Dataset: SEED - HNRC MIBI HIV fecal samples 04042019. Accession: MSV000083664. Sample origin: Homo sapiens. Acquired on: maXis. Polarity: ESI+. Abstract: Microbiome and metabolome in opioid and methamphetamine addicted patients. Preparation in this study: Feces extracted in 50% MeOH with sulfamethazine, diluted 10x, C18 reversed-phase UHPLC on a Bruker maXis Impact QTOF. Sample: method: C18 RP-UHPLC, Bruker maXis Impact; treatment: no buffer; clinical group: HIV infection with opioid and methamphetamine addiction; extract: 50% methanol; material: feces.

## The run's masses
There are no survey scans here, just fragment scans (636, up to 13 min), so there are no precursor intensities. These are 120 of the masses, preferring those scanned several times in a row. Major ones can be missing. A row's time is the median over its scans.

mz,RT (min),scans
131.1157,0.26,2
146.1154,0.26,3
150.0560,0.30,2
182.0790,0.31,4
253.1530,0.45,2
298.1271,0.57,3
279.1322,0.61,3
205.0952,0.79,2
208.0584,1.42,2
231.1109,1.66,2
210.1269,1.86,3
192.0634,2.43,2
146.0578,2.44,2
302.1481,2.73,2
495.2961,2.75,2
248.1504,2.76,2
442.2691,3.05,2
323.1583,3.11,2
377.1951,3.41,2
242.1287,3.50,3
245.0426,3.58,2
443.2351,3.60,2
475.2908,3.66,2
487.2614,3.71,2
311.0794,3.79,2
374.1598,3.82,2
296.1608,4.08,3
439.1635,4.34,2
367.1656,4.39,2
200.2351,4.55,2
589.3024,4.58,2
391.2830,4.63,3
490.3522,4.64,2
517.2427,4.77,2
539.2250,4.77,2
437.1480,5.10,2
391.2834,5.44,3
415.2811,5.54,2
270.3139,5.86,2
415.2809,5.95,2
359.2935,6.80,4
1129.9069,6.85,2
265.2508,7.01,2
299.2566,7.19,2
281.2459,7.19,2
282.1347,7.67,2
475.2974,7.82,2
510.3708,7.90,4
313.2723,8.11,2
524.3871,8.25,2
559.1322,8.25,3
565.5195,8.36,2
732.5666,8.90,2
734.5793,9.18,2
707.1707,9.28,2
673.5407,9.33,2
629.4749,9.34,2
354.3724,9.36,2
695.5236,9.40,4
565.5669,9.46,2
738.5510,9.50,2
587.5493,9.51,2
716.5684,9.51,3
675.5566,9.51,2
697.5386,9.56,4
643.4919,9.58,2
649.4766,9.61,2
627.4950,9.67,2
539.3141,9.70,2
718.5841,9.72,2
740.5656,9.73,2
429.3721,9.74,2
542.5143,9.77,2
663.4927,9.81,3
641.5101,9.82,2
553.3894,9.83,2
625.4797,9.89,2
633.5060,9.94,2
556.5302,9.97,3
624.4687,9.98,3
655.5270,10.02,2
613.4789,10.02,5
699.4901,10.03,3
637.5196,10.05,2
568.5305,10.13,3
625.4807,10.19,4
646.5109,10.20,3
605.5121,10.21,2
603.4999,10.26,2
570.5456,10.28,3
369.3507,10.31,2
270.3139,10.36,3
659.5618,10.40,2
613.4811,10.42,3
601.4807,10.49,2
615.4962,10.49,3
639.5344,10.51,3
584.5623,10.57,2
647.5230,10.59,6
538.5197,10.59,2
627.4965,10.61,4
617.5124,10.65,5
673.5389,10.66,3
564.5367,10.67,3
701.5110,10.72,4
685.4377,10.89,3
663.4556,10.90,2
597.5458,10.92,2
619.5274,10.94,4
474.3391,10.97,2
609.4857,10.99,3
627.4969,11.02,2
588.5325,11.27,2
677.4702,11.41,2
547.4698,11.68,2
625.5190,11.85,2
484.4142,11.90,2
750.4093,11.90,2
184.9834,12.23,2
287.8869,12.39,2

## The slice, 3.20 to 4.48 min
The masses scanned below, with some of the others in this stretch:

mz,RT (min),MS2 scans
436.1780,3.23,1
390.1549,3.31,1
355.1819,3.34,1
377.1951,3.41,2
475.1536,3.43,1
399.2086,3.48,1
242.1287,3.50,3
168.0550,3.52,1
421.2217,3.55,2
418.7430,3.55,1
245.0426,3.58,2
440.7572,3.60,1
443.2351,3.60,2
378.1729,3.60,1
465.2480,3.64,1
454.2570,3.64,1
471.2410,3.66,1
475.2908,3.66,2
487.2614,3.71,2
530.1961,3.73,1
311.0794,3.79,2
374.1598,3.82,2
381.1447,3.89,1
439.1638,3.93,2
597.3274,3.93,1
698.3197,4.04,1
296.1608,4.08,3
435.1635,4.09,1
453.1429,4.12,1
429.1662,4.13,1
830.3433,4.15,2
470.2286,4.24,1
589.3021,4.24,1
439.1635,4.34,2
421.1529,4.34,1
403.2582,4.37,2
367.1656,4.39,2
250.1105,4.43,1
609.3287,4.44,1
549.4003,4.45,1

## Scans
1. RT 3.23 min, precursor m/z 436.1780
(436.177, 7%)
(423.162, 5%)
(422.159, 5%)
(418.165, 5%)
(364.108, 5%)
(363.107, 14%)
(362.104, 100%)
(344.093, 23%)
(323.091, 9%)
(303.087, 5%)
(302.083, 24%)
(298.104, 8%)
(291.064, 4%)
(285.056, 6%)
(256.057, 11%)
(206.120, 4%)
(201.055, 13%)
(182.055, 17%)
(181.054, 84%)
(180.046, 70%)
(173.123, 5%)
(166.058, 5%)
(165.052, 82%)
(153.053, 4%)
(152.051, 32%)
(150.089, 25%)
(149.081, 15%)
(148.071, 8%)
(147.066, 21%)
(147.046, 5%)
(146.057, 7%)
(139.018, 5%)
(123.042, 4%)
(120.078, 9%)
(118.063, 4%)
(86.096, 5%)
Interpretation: Assigned product ions: 362.104 C18H20NO5S+, 180.046 C9H10NOS+, 165.052 C9H9O3+, 152.051 C8H10NS+. Ion formula probably C22H30NO6S+. Confidence 0.68.

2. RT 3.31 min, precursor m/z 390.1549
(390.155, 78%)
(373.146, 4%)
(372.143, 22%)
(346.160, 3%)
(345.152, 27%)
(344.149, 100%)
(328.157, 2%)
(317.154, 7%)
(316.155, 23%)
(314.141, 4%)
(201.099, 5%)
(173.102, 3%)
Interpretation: Losses from the precursor: H2O to 372.143, CH2O2 to 344.149, C2H2O3 to 316.155. Ranked ion formulas (unconfirmed): C15H29NNaO7S+, score 0.40. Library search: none.

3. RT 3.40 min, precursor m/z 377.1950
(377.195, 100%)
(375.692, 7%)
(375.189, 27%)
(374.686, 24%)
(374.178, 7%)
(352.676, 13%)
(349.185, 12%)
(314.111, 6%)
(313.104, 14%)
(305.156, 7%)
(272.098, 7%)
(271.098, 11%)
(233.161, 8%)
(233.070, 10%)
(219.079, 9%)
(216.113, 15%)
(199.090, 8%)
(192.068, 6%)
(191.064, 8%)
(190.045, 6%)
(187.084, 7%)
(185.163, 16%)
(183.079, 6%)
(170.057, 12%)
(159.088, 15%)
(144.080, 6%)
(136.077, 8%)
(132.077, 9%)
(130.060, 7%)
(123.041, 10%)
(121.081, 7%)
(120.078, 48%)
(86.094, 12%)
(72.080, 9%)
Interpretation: Fragments with one fitting formula: 144.080 C10H10N+, 72.080 C4H10N+. No confident formula. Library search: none.

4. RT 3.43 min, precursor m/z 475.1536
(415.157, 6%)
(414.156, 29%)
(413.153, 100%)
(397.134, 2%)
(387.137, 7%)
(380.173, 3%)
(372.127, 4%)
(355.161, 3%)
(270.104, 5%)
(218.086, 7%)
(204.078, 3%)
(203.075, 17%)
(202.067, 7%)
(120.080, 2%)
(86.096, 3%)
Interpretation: Ranked ion formulas (unconfirmed): C19H27N2O12+, score 0.11. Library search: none.

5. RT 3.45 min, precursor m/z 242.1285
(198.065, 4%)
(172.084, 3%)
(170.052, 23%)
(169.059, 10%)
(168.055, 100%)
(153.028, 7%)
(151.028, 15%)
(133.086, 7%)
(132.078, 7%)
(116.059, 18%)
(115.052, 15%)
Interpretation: [M+H]+ of C13H20ClNO: threo-Dihydrobupropion, CC(NC(C)(C)C)C(O)c1cccc(Cl)c1. Confidence 0.96. Likely class: Benzene and substituted derivatives.
Structure candidates for C13H20ClNO [M+H]+, most likely first: threo-Dihydrobupropion, CC(NC(C)(C)C)C(O)c1cccc(Cl)c1, p=0.96; none of these, p=0.04

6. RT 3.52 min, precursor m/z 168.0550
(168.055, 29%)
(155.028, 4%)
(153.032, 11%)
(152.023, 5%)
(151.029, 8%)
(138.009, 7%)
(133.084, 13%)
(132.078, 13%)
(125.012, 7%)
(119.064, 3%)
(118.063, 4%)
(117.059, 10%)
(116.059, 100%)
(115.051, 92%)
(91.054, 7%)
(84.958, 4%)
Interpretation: Losses from the precursor: HCl to 132.078. Fragment formulas: 151.029 C9H8Cl+, 138.009 C7H5ClN+, 91.054 C7H7+. C9H11ClN+; most likely C9H10ClN as [M+H]+. No structure assigned.

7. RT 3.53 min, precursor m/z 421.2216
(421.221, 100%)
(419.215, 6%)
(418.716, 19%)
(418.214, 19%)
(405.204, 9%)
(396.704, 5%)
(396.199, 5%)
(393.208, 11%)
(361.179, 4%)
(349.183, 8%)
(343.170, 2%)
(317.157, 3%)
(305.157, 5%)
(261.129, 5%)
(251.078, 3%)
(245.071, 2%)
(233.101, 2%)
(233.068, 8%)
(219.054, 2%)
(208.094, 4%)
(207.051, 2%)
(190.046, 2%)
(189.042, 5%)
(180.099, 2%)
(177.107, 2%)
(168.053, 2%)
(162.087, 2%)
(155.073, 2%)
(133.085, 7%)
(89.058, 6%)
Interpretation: Losses from the precursor: C6H6 to 343.170. Fragments with one fitting formula: 89.058 C4H9O2+. No confident formula. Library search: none.

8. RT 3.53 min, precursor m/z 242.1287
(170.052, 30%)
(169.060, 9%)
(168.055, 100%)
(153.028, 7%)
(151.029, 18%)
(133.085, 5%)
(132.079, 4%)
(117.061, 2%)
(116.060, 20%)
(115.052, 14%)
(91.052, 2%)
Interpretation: [M+H]+ of C13H20ClNO: threo-Dihydrobupropion, CC(NC(C)(C)C)C(O)c1cccc(Cl)c1. Confidence 0.92. Likely class: Benzene and substituted derivatives.
Structure candidates for C13H20ClNO [M+H]+, most likely first: threo-Dihydrobupropion, CC(NC(C)(C)C)C(O)c1cccc(Cl)c1, p=0.92; none of these, p=0.08

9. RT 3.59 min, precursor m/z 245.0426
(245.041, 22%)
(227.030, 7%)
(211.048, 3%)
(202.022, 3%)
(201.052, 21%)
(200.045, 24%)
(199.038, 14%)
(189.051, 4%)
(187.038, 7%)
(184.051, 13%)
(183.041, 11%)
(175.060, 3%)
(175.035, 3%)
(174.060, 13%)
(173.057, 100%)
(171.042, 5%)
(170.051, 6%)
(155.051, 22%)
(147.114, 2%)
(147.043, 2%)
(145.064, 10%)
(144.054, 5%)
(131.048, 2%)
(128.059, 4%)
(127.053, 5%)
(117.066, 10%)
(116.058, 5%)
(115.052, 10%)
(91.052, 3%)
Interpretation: Composition C13H9O5+; not identified further. Confidence 1.00.

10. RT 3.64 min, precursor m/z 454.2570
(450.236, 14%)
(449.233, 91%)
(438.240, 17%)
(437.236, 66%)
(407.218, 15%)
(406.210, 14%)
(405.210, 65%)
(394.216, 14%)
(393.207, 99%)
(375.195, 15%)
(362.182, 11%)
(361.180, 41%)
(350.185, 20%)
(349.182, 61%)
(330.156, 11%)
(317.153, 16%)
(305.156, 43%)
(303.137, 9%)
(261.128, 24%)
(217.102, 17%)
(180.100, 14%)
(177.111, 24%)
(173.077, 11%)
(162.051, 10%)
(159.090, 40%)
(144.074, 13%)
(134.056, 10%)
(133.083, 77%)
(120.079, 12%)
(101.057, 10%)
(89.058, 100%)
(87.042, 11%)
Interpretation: Fragments with one fitting formula: 89.058 C4H9O2+, 87.042 C4H7O2+. No confident formula. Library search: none.

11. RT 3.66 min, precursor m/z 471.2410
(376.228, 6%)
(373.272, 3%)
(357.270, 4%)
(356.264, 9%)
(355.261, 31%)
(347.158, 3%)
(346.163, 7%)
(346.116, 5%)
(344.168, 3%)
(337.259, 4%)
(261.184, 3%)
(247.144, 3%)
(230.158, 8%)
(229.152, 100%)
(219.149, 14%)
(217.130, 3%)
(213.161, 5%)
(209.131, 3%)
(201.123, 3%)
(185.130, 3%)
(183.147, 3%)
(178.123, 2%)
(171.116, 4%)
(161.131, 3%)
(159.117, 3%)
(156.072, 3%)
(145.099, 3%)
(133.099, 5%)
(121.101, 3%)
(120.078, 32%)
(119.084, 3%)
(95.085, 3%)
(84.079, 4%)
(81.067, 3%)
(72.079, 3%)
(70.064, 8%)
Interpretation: Ion formula probably C24H39O7S+. A better scan would help confirm this. Some main peaks are unassigned, so the spectrum may be mixed.

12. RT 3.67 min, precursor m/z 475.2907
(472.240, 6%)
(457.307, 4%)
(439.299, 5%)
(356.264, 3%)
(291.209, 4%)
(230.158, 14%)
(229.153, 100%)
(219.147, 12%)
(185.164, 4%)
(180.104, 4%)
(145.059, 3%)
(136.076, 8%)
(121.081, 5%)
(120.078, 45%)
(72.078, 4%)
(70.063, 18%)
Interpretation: C25H39N4O5+; most likely C25H38N4O5 as [M+H]+. No structure assigned. Confidence 0.97.
Structure candidates for C25H38N4O5 [M+H]+, most likely first: CCC(C)C(NC(=O)C1CCCN1C(=O)C(Cc1ccccc1)NC(=O)C(N)C(C)C)C(=O)O (in silico), p=0.12; CC(C)CC(NC(=O)C1CCCN1C(=O)C(Cc1ccccc1)NC(=O)C(N)C(C)C)C(=O)O (in silico), p=0.05; none of these, p=0.83

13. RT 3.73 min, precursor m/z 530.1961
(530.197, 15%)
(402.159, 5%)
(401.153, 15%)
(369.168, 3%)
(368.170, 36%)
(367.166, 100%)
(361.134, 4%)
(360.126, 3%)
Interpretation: Losses from the precursor: C5H7NO3 to 401.153. [M+H]+ of C27H27N7O3S, probably CC(=O)NC(CSC(CC#N)c1cc(C)c(Nc2ccnc(Nc3ccc(C#N)cc3)n2)c(C)c1)C(=O)O. Confidence 0.79.
Structure candidates for C27H27N7O3S [M+H]+, most likely first: CC(=O)NC(CSC(CC#N)c1cc(C)c(Nc2ccnc(Nc3ccc(C#N)cc3)n2)c(C)c1)C(=O)O, p=0.79; none of these, p=0.21

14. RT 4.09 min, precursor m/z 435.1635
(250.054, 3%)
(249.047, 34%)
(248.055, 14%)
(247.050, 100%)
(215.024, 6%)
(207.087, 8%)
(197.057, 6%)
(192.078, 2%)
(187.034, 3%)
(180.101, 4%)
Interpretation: Ranked ion formulas (unconfirmed): C23H23N4O5+, score 0.21. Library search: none.

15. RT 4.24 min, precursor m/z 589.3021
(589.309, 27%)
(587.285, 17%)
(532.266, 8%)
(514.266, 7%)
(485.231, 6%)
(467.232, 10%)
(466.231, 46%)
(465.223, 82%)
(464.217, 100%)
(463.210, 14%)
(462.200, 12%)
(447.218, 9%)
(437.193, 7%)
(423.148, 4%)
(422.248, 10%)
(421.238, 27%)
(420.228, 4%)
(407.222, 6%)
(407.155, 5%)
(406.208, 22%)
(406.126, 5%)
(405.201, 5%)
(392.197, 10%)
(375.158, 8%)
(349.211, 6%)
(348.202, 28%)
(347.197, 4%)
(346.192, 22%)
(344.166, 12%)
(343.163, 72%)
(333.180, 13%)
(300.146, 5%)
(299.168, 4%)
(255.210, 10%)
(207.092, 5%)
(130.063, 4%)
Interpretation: Assigned ions: 465.223 C28H33O6+, 348.202 C22H26N3O+, 346.192 C15H28N3O6+. C33H41N4O6+; most likely C33H40N4O6 as [M+H]+. No structure assigned. Confidence 0.94. Likely class: Tetrapyrroles and derivatives.
Structure candidates for C33H40N4O6 [M+H]+, most likely first: C=CC1=C(C)C(CC2=NC(=Cc3[nH]c(CC4NC(=O)C(C)=C4CC)c(C)c3CCC(=O)O)C(CCC(=O)O)=C2C)NC1=O, p=0.50; none of these, p=0.50

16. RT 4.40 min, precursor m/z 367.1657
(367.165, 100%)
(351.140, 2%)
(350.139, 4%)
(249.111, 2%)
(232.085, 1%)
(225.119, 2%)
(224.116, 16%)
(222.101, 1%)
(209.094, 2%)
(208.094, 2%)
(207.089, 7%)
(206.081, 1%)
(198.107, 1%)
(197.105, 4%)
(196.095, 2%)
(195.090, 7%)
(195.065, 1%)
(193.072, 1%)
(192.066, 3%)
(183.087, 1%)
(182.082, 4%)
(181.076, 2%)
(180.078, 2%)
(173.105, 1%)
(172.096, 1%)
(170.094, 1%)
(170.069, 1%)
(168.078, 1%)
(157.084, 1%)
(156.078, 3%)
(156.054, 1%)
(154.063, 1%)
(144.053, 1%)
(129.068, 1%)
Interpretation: Level 2: Rilpivirine | C22H18N6 | [M+H]+ | Cc1cc(C=CC#N)cc(C)c1Nc1ccnc(Nc2ccc(C#N)cc2)n1. Class: Benzenoids / Benzene and substituted derivatives.

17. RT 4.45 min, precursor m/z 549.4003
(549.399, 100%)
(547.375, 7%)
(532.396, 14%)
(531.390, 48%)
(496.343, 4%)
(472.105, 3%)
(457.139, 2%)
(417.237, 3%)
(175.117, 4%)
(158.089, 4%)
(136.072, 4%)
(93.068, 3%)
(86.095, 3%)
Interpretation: Ion formula probably C30H53N4O5+.

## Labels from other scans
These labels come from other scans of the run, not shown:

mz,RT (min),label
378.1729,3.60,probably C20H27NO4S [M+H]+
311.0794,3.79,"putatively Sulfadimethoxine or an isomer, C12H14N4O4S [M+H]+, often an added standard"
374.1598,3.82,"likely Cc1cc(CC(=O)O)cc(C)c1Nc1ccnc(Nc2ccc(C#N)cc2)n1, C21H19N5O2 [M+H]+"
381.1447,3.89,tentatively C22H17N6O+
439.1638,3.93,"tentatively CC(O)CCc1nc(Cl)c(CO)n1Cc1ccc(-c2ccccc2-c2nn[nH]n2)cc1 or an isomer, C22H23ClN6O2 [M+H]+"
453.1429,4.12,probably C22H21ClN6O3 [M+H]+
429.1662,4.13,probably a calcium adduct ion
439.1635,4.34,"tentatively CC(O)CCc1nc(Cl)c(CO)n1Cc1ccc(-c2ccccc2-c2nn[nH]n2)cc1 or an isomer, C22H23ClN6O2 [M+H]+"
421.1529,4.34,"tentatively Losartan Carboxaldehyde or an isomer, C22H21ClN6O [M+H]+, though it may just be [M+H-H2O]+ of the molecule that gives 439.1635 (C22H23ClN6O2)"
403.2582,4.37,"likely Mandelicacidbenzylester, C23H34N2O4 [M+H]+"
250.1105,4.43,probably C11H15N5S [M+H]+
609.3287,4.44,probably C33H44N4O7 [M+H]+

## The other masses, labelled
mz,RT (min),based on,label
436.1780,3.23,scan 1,tentatively C22H30NO6S+
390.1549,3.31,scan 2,unassigned
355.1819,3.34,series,"probably a PEG-type polymer or detergent, in a series with steps of C2H4O"
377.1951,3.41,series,"probably a PEG-type polymer or detergent, in a series with steps of C2H4O"
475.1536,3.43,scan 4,unassigned
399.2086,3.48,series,"probably a PEG-type polymer or detergent, in a series with steps of C2H4O"
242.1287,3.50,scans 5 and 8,"threo-Dihydrobupropion, C13H20ClNO [M+H]+"
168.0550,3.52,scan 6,probably C9H10ClN [M+H]+
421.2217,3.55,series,"probably a PEG-type polymer or detergent, in a series with steps of C2H4O"
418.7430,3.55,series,"probably a PEG-type polymer or detergent, in a series with steps of C2H4O"
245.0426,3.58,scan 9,C13H9O5+
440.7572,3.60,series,"probably a PEG-type polymer or detergent, in a series with steps of C2H4O"
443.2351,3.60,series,"probably a PEG-type polymer or detergent, in a series with steps of C2H4O"
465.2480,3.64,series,"probably a PEG-type polymer or detergent, in a series with steps of C2H4O"
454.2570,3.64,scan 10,unassigned
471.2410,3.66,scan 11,tentatively C24H39O7S+ (the spectrum may be mixed)
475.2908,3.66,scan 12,probably C25H38N4O5 [M+H]+
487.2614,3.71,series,"probably a PEG-type polymer or detergent, in a series with steps of C2H4O"
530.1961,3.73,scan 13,"likely CC(=O)NC(CSC(CC#N)c1cc(C)c(Nc2ccnc(Nc3ccc(C#N)cc3)n2)c(C)c1)C(=O)O, C27H27N7O3S [M+H]+"
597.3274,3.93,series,"probably a PEG-type polymer or detergent, in a series with steps of C2H4O"
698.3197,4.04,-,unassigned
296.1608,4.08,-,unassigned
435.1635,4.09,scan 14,unassigned
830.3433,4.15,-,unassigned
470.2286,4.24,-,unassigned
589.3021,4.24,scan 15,probably C33H40N4O6 [M+H]+
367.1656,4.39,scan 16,"putatively Rilpivirine, C22H18N6 [M+H]+"
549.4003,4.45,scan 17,tentatively C30H53N4O5+